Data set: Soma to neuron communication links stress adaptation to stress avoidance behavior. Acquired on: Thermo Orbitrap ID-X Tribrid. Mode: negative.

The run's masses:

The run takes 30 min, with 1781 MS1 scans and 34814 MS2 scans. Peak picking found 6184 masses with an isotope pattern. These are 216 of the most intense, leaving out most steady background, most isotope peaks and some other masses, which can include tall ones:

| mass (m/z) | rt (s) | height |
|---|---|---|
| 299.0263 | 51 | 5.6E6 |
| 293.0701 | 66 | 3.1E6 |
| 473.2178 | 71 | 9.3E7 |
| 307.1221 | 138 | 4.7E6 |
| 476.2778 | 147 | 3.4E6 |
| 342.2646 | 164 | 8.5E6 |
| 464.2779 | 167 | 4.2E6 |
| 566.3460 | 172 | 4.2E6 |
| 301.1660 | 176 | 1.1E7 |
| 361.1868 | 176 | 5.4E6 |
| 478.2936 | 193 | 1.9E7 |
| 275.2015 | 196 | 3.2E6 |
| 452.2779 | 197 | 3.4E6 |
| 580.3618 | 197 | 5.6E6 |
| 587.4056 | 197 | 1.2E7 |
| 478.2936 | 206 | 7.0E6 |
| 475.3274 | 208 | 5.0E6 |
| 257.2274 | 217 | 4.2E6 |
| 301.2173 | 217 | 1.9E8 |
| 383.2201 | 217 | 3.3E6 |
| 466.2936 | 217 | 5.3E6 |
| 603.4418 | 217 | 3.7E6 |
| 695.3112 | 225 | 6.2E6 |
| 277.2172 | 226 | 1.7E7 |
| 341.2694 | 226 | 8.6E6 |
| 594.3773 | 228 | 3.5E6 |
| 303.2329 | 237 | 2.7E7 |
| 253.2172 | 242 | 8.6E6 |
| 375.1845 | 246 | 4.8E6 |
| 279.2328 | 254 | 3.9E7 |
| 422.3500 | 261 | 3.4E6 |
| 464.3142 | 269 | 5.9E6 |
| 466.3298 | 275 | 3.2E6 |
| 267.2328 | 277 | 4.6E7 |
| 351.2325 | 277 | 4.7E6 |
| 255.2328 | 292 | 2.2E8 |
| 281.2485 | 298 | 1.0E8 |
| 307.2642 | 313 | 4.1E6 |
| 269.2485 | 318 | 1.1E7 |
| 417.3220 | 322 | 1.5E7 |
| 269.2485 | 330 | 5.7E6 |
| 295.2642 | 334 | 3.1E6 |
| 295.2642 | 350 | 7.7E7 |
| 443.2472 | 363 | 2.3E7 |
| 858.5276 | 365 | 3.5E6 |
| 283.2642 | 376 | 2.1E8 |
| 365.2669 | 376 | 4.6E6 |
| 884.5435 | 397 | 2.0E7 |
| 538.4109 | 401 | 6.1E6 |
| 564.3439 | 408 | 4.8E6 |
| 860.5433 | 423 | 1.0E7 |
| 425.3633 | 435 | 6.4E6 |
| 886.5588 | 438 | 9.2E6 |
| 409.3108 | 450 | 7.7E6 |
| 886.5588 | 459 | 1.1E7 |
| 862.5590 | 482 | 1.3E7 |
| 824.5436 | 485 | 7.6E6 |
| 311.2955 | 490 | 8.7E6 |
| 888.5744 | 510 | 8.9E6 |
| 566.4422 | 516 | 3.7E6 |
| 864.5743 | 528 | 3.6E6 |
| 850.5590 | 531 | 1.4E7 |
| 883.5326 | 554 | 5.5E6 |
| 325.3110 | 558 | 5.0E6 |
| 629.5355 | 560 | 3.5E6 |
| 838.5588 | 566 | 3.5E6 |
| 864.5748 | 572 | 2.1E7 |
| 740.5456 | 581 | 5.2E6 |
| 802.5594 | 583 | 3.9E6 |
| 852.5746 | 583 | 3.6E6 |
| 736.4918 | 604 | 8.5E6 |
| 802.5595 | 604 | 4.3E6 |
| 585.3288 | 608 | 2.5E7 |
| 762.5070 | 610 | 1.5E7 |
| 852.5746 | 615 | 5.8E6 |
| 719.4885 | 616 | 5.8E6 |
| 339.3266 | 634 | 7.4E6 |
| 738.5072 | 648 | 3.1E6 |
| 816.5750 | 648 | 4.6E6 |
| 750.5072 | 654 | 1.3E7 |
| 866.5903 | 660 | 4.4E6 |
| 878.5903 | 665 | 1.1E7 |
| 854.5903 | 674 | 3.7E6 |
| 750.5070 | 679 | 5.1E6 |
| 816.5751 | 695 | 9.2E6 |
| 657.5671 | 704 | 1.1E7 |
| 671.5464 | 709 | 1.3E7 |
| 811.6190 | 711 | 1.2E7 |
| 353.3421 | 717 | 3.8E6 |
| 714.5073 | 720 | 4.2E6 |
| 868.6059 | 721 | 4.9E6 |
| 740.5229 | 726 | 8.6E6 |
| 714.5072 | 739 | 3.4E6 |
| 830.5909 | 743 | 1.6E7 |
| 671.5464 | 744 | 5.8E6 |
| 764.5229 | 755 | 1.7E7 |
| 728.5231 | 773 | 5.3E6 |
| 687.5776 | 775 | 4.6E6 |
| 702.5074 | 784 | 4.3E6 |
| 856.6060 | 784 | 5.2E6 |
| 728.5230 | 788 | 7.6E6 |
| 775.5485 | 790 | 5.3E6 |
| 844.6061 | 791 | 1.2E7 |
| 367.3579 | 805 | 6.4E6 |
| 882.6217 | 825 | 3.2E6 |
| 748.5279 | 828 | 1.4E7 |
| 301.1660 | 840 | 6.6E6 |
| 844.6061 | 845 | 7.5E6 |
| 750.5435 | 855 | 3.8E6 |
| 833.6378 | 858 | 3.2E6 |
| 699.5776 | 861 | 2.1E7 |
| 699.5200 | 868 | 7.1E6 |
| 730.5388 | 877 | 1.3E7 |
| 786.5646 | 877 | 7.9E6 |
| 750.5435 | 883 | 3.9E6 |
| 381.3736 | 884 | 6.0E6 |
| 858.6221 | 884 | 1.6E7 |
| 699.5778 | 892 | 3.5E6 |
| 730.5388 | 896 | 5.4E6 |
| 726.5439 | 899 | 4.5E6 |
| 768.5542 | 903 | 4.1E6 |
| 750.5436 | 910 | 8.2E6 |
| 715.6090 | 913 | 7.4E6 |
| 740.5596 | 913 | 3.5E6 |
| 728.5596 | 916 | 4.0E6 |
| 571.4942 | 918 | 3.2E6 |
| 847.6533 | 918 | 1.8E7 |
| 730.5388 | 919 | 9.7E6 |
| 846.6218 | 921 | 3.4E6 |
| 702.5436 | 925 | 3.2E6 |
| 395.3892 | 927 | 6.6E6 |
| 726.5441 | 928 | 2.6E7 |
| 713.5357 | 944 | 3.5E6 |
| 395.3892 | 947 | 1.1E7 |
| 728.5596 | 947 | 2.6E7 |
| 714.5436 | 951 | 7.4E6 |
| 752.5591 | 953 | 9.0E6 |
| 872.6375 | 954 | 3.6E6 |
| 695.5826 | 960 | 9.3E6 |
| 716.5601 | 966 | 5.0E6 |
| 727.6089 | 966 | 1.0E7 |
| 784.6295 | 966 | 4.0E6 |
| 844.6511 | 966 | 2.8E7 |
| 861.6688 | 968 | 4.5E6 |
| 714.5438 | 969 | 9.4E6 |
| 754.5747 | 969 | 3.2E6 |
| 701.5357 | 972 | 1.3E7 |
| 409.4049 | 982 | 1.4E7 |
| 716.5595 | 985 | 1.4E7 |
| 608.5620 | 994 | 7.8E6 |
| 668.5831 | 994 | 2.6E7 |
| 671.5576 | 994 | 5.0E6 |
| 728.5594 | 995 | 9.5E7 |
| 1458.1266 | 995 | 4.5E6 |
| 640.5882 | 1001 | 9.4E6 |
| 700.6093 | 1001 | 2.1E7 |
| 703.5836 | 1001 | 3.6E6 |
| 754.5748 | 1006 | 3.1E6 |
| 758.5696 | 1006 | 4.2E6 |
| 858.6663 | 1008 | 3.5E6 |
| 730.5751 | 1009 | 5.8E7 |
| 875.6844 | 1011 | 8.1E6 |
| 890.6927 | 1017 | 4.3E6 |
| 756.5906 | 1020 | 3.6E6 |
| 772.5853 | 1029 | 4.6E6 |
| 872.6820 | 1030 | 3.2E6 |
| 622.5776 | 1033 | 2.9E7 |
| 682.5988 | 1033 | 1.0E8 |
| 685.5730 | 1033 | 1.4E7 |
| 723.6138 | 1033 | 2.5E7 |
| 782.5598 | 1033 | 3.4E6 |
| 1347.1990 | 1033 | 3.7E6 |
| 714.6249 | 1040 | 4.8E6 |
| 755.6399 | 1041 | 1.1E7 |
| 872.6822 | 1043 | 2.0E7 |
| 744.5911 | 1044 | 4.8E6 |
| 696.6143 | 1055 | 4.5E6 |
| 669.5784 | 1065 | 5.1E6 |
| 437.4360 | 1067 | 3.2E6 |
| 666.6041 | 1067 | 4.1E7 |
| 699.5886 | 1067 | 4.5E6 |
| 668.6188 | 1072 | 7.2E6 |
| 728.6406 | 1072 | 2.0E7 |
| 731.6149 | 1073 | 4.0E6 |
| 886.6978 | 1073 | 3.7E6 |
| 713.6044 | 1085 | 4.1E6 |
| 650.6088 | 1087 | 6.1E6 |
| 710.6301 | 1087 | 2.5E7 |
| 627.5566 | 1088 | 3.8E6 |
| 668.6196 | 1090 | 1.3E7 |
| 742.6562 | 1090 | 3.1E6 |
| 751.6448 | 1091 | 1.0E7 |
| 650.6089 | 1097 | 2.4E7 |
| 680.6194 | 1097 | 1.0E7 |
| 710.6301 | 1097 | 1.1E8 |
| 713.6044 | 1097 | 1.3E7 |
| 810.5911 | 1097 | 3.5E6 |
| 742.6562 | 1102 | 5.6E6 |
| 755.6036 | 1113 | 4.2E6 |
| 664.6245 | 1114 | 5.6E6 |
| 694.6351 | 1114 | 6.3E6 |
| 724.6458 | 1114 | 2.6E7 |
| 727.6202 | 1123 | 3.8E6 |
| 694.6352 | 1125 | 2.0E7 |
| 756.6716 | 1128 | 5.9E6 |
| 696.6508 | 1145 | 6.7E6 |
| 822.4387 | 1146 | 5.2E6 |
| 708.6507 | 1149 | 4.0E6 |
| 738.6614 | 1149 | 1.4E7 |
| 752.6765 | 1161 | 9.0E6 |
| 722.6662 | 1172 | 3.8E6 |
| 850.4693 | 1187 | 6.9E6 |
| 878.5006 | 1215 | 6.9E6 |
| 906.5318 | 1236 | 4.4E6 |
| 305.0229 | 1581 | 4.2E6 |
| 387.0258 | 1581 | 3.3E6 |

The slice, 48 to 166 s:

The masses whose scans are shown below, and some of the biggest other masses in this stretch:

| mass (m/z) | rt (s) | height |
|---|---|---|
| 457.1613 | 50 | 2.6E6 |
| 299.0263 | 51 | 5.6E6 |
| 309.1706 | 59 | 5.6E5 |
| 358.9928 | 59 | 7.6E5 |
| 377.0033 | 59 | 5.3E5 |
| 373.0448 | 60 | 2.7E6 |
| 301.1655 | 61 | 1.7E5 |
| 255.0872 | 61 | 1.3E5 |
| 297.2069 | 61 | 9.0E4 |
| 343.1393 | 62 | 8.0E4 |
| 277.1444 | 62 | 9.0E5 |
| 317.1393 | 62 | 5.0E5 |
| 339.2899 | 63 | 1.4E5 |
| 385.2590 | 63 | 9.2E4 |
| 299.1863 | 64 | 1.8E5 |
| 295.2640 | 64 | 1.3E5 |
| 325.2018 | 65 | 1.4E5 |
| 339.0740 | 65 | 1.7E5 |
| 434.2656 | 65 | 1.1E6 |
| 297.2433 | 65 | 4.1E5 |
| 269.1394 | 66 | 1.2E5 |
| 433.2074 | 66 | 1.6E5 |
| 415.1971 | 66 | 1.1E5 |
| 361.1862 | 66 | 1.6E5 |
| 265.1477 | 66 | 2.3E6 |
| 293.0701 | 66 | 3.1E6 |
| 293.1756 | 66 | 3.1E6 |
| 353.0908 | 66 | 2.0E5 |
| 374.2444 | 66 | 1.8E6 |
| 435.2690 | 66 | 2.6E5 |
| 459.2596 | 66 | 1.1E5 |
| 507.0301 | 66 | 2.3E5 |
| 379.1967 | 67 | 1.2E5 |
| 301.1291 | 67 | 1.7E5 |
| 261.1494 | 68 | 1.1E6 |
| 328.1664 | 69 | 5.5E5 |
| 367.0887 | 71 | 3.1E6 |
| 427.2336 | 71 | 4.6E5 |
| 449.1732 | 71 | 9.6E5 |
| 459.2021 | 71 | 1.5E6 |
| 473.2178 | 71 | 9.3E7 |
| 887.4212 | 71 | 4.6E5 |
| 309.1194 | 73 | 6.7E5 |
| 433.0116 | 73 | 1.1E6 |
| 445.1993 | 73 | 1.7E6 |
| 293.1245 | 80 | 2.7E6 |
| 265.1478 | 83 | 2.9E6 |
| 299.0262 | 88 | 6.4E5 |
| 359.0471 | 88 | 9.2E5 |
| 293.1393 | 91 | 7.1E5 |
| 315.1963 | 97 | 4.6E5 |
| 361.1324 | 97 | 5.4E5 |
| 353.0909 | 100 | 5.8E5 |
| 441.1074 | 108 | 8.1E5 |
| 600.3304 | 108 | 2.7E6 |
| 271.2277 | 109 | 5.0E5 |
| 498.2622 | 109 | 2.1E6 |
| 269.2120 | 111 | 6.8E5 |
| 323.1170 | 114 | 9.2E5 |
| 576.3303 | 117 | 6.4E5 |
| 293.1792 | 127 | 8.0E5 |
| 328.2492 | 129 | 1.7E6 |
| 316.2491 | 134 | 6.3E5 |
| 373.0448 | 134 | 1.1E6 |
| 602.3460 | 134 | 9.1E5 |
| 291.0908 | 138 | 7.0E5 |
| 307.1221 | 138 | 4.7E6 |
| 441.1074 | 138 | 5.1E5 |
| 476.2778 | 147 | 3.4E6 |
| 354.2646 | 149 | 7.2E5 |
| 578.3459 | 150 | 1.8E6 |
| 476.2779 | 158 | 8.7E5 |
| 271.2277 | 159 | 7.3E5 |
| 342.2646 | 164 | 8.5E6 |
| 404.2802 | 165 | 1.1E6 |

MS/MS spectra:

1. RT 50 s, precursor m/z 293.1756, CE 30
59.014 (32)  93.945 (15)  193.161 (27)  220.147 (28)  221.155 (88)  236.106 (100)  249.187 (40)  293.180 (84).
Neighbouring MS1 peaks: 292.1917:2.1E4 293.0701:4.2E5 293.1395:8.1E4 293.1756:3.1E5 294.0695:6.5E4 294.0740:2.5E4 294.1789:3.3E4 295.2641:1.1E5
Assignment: Losses from the precursor: CO2 to 249.187. The spectrum may be mixed.

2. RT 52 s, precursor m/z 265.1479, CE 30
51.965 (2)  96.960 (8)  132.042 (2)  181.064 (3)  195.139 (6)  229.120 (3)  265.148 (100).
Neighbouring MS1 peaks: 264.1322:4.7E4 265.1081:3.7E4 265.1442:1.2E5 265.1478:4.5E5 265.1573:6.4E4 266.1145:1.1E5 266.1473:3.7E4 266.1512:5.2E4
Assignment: Tentatively Dodecyl sulfate, CCCCCCCCCCCCOS(=O)(=O)O or a related isomer (C12H26O4S, [M-H]-). Class: Organic sulfuric acids and derivatives. This scan alone may not settle the call.

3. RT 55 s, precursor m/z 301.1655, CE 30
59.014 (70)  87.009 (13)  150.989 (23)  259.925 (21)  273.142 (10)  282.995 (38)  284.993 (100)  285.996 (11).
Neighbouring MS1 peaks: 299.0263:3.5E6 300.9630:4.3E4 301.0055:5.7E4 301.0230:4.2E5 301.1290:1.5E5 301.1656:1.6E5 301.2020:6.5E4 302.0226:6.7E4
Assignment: Peaks explained: 87.009 C3H3O3-, 59.014 C2H3O2-. Ion formula probably C15H25O6-. The spectrum may be mixed.

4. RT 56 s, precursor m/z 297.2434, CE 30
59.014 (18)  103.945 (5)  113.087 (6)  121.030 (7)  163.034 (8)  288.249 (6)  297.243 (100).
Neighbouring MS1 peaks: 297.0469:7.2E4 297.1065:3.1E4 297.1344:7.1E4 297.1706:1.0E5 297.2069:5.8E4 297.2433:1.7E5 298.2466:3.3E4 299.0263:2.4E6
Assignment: Ion formula probably C18H33O3-. The spectrum may be mixed.

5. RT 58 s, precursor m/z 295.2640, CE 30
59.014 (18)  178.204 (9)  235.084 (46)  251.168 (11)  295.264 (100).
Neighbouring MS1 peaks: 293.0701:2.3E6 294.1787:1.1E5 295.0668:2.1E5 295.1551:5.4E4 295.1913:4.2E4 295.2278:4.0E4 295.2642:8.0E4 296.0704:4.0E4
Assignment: Ion formula probably C19H35O2-. This scan alone may not settle the call. The spectrum may be mixed.

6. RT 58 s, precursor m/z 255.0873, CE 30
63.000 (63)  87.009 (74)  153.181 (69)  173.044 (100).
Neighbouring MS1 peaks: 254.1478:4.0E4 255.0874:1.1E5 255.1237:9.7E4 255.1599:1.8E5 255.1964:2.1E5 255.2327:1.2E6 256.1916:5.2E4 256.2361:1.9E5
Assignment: The ion is C12H15O6-. This scan alone may not settle the call. The spectrum may be mixed.

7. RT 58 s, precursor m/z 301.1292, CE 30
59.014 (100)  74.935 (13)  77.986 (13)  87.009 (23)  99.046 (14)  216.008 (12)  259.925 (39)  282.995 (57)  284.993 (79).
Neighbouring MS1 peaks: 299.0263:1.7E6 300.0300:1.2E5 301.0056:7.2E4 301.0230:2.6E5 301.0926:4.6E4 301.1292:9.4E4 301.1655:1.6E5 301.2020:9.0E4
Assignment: Ion formula probably C14H21O7-. This scan alone may not settle the call. The spectrum may be mixed.

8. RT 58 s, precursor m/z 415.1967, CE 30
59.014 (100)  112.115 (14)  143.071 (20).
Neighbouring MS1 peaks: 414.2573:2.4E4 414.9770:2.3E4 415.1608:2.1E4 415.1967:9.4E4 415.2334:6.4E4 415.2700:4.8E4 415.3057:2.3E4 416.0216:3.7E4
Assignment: Ion formula probably C20H31O9-. This scan alone may not settle the call. The spectrum may be mixed.

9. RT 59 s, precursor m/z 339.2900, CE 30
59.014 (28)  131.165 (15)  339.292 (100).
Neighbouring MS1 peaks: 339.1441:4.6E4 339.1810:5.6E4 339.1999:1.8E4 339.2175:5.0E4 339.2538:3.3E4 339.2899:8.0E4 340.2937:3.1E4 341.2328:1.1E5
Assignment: Ion formula probably C21H39O3-. This scan alone may not settle the call. The spectrum may be mixed.

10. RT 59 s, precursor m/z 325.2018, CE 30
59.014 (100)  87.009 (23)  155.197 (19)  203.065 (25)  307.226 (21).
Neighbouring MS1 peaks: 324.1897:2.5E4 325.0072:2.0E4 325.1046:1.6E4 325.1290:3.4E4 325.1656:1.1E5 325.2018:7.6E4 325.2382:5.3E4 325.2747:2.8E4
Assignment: Peaks explained: 87.009 C3H3O3-, 59.014 C2H3O2-. Ion formula probably C18H29O5-. The spectrum may be mixed.

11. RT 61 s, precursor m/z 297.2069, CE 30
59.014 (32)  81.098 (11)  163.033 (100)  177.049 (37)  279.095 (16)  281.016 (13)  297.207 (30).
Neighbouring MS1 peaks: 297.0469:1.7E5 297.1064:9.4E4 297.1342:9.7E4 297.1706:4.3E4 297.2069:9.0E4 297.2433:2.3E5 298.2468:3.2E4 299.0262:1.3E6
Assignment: The ion is C17H29O4-. This scan alone may not settle the call. The spectrum may be mixed.

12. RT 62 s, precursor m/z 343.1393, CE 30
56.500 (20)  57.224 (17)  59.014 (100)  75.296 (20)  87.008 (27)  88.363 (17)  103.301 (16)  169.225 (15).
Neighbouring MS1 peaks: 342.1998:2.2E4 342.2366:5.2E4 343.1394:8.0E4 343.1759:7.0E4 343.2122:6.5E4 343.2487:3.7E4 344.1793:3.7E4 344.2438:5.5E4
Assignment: Assigned product ions: 87.008 C3H3O3-, 59.014 C2H3O2-. The ion is C16H23O8-. The spectrum may be mixed.

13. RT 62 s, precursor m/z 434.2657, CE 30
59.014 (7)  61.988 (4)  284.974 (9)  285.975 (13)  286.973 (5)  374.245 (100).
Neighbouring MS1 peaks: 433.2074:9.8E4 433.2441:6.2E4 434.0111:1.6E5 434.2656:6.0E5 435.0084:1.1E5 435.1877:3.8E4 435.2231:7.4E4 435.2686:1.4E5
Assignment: Losses from the precursor: C2H4O2 to 374.245. Peaks explained: 374.245 C21H32N3O3-, 59.014 C2H3O2-. Likely formula C21H33N3O3 ([M+CH3COO]-, ion C23H36N3O5-). Class: Benzene and substituted derivatives.
Structure candidates for C21H33N3O3 [M+CH3COO]-, most likely first: CC(C)(C)C(=O)Nc1cc(NC(=O)C(C)(C)C)cc(NC(=O)C(C)(C)C)c1 49%; N-[3,5-bis(3-methylbutanoylamino)phenyl]-3-methylbutanamide, CC(C)CC(=O)Nc1cc(NC(=O)CC(C)C)cc(NC(=O)CC(C)C)c1 4%; something else 47%

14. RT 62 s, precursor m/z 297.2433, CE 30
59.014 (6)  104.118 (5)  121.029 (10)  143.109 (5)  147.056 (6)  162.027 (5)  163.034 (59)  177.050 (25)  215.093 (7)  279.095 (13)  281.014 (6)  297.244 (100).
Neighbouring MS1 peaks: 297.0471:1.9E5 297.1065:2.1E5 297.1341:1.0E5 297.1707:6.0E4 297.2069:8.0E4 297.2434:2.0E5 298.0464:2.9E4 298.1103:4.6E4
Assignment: The ion is C18H33O3-. This scan alone may not settle the call. The spectrum may be mixed.

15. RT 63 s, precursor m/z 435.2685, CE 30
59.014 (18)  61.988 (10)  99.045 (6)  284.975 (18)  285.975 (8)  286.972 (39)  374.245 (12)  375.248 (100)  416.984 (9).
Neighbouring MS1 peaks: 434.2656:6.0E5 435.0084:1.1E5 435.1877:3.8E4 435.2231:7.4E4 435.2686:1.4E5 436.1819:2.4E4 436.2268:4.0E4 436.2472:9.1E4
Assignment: Losses from the precursor: C2H4O2 to 375.248. Ion formula probably C23H36N3O5-. The selected precursor is its M+1 isotope peak. The spectrum may be mixed.

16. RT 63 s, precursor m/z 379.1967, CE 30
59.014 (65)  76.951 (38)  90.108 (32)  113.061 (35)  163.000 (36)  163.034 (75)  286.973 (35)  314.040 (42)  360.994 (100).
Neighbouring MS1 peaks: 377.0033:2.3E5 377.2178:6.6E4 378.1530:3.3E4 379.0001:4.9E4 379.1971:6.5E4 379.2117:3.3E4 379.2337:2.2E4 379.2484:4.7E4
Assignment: Ion formula probably C17H31O9-. This ion alone may not settle the call. Some main peaks are unassigned, so the spectrum may be mixed. The spectrum may be mixed.

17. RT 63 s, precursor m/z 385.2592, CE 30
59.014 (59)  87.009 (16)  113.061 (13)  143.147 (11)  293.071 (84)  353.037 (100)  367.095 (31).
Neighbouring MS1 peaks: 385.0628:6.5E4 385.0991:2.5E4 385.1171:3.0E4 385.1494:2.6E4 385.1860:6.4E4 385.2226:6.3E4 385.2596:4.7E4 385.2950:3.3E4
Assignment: The ion is C21H37O6-. This scan alone may not settle the call. Some main peaks are unassigned, so the spectrum may be mixed. The spectrum may be mixed.

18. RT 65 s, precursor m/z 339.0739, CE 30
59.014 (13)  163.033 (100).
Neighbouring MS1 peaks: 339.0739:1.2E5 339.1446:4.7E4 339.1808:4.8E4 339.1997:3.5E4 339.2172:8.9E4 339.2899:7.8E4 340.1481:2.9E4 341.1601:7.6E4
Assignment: Ion formula probably C17H15N4S2-. The spectrum may be mixed.

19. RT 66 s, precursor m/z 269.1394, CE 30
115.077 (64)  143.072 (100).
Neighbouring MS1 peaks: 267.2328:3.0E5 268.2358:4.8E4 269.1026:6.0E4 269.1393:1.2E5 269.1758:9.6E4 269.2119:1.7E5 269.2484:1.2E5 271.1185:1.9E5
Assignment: The ion is C14H21O5-. This scan alone may not settle the call. The spectrum may be mixed.

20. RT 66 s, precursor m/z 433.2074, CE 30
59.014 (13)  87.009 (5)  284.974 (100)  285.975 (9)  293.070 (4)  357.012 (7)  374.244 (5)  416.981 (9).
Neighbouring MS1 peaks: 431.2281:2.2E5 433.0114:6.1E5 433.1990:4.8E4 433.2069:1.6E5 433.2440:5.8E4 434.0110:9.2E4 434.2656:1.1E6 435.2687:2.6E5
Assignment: Ion formula probably C20H33O10-. This ion alone may not settle the call. Some main peaks are unassigned, so the spectrum may be mixed. The spectrum may be mixed.

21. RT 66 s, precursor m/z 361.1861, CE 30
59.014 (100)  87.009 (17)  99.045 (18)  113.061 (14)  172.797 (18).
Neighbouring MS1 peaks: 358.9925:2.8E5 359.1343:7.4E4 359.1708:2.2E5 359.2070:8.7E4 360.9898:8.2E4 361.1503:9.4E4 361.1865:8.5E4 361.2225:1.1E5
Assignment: Assigned ions: 99.045 C5H7O2-, 59.014 C2H3O2-. Ion formula probably C17H29O8-. The spectrum may be mixed.

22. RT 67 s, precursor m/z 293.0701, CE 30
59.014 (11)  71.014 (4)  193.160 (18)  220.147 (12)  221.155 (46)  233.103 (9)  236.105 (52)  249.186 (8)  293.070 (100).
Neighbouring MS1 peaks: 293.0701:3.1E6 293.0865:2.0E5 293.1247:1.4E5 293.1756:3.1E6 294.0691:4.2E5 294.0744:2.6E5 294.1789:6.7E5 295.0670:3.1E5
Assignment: Unassigned. The spectrum may be mixed.

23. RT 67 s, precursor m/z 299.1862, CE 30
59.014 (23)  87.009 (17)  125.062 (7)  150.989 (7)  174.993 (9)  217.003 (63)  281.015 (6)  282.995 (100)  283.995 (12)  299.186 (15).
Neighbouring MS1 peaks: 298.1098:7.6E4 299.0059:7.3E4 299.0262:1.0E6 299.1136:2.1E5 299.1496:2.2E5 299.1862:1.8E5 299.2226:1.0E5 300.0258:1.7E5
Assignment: Ion formula probably C16H27O5-. This ion alone may not settle the call. The spectrum may be mixed.

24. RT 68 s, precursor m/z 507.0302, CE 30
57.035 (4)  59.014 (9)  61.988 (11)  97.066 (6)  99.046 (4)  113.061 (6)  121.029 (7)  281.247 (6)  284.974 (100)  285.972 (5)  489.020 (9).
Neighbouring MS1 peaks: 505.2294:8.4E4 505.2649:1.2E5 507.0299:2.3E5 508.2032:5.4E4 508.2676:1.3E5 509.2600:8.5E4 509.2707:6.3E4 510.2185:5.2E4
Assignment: No annotation.

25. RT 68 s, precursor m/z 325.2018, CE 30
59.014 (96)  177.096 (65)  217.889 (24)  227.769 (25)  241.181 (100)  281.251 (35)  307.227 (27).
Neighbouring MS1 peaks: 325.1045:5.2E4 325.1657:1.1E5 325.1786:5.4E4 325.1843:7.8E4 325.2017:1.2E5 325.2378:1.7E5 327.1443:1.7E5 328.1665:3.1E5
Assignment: Ion formula probably C18H29O5-. This scan alone may not settle the call. The spectrum may be mixed.

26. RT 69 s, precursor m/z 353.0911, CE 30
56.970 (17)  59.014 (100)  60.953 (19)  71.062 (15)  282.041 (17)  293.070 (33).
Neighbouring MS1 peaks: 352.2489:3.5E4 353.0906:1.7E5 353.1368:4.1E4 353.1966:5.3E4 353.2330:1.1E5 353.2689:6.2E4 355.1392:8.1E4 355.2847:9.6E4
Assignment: Losses from the precursor: C2H4O2 to 293.070. Formula candidates: C13H21O9S-, score 0.39. The spectrum may be mixed.

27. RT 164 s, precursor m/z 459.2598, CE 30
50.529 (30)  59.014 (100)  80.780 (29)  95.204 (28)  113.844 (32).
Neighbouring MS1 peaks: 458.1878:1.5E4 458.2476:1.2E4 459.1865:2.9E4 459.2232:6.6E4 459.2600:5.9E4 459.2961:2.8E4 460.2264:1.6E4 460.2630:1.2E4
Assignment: Ion formula probably C23H39O9-. This scan alone may not settle the call. The spectrum may be mixed.

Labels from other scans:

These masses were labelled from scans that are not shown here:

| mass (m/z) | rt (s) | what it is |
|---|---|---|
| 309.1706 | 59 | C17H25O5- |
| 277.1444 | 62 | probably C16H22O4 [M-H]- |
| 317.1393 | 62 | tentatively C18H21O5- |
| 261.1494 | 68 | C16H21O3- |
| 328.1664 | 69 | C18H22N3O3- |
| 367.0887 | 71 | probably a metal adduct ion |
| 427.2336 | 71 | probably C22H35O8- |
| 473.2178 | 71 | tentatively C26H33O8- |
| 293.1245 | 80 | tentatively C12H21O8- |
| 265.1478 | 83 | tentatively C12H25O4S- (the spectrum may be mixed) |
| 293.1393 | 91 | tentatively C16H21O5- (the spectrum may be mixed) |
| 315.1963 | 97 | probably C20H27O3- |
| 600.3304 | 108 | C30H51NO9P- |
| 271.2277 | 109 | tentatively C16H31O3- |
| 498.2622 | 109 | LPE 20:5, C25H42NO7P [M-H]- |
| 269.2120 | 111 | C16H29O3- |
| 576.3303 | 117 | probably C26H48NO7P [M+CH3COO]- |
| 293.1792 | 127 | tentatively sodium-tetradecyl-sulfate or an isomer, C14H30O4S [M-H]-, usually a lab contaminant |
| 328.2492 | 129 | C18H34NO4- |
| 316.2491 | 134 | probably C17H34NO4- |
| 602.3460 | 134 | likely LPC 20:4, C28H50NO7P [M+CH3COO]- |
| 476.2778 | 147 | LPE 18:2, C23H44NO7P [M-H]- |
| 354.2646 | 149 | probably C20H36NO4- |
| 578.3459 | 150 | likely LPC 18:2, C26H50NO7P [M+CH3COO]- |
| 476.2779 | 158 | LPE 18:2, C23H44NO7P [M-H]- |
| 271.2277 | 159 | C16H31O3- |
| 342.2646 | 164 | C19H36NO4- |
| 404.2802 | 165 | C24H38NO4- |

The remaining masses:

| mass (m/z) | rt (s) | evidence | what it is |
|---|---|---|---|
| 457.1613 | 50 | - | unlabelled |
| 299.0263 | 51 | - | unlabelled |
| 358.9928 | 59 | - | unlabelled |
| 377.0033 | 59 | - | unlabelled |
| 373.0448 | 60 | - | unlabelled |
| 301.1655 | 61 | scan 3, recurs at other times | tentatively C15H25O6- (the spectrum may be mixed) (perhaps background, or a peak's tail) |
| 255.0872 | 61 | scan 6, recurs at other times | probably C12H15O6- (the spectrum may be mixed) (perhaps background, or a peak's tail) |
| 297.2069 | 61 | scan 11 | probably C17H29O4- (the spectrum may be mixed) |
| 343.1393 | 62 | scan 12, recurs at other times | C16H23O8- (the spectrum may be mixed) (perhaps background, or a peak's tail) |
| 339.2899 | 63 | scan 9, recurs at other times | tentatively C21H39O3- (the spectrum may be mixed) (perhaps background, or a peak's tail) |
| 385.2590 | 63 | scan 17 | probably C21H37O6- (the spectrum may be mixed) |
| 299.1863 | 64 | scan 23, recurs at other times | tentatively C16H27O5- (the spectrum may be mixed) (perhaps background, or a peak's tail) |
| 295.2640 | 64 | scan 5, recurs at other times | tentatively C19H35O2- (the spectrum may be mixed) (perhaps background, or a peak's tail) |
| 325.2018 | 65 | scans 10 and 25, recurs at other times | tentatively C18H29O5- (the spectrum may be mixed) (perhaps background, or a peak's tail) |
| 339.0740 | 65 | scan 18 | tentatively C17H15N4S2- (the spectrum may be mixed) |
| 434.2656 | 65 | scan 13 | probably C21H33N3O3 [M+CH3COO]- |
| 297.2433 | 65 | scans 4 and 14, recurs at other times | tentatively C18H33O3- (the spectrum may be mixed) (perhaps background, or a peak's tail) |
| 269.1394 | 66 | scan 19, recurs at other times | probably C14H21O5- (the spectrum may be mixed) (perhaps background, or a peak's tail) |
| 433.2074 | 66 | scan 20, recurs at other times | tentatively C20H33O10- (the spectrum may be mixed) (perhaps background, or a peak's tail) |
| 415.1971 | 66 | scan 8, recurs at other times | tentatively C20H31O9- (the spectrum may be mixed) (perhaps background, or a peak's tail) |
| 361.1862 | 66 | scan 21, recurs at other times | tentatively C17H29O8- (the spectrum may be mixed) (perhaps background, or a peak's tail) |
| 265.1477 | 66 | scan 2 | tentatively Dodecyl sulfate or an isomer, C12H26O4S [M-H]-, usually a lab contaminant |
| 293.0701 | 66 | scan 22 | unlabelled |
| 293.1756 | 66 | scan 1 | unlabelled |
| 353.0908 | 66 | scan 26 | unlabelled |
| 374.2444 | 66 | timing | probably [M-H]- of the molecule that gives 434.2656 (C21H33N3O3) |
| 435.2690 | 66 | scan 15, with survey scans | probably an isotope peak of 434.2656 |
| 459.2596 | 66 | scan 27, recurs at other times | tentatively C23H39O9- (the spectrum may be mixed) (perhaps background, or a peak's tail) |
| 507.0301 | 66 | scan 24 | unlabelled |
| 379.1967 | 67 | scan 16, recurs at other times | tentatively C17H31O9- (the spectrum may be mixed) (perhaps background, or a peak's tail) |
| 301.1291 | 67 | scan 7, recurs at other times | tentatively C14H21O7- (the spectrum may be mixed) (perhaps background, or a peak's tail) |
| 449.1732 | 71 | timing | probably [M+Cl]- of the molecule that gives 473.2178 (tentatively C24H30O6) |
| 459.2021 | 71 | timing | probably [M+HCOO]- of the molecule that gives 473.2178 (tentatively C24H30O6) |
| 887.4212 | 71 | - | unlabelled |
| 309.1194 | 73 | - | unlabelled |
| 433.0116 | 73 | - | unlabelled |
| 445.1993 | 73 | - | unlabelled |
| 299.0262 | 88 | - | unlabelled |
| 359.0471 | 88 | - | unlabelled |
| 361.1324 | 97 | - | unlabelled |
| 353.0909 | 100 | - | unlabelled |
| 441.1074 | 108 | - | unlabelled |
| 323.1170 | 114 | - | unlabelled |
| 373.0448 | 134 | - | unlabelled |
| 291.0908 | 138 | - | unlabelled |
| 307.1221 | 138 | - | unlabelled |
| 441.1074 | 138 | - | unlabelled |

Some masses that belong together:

- At 65 s, 2 masses probably come from one molecule, C21H33N3O3: 434.2656 [M+CH3COO]- and 374.2444 [M-H]-.
- At 71 s, 3 masses probably come from one molecule, C24H30O6: 473.2178 [M+CH3COO]-, 459.2021 [M+HCOO]- and 449.1732 [M+Cl]-.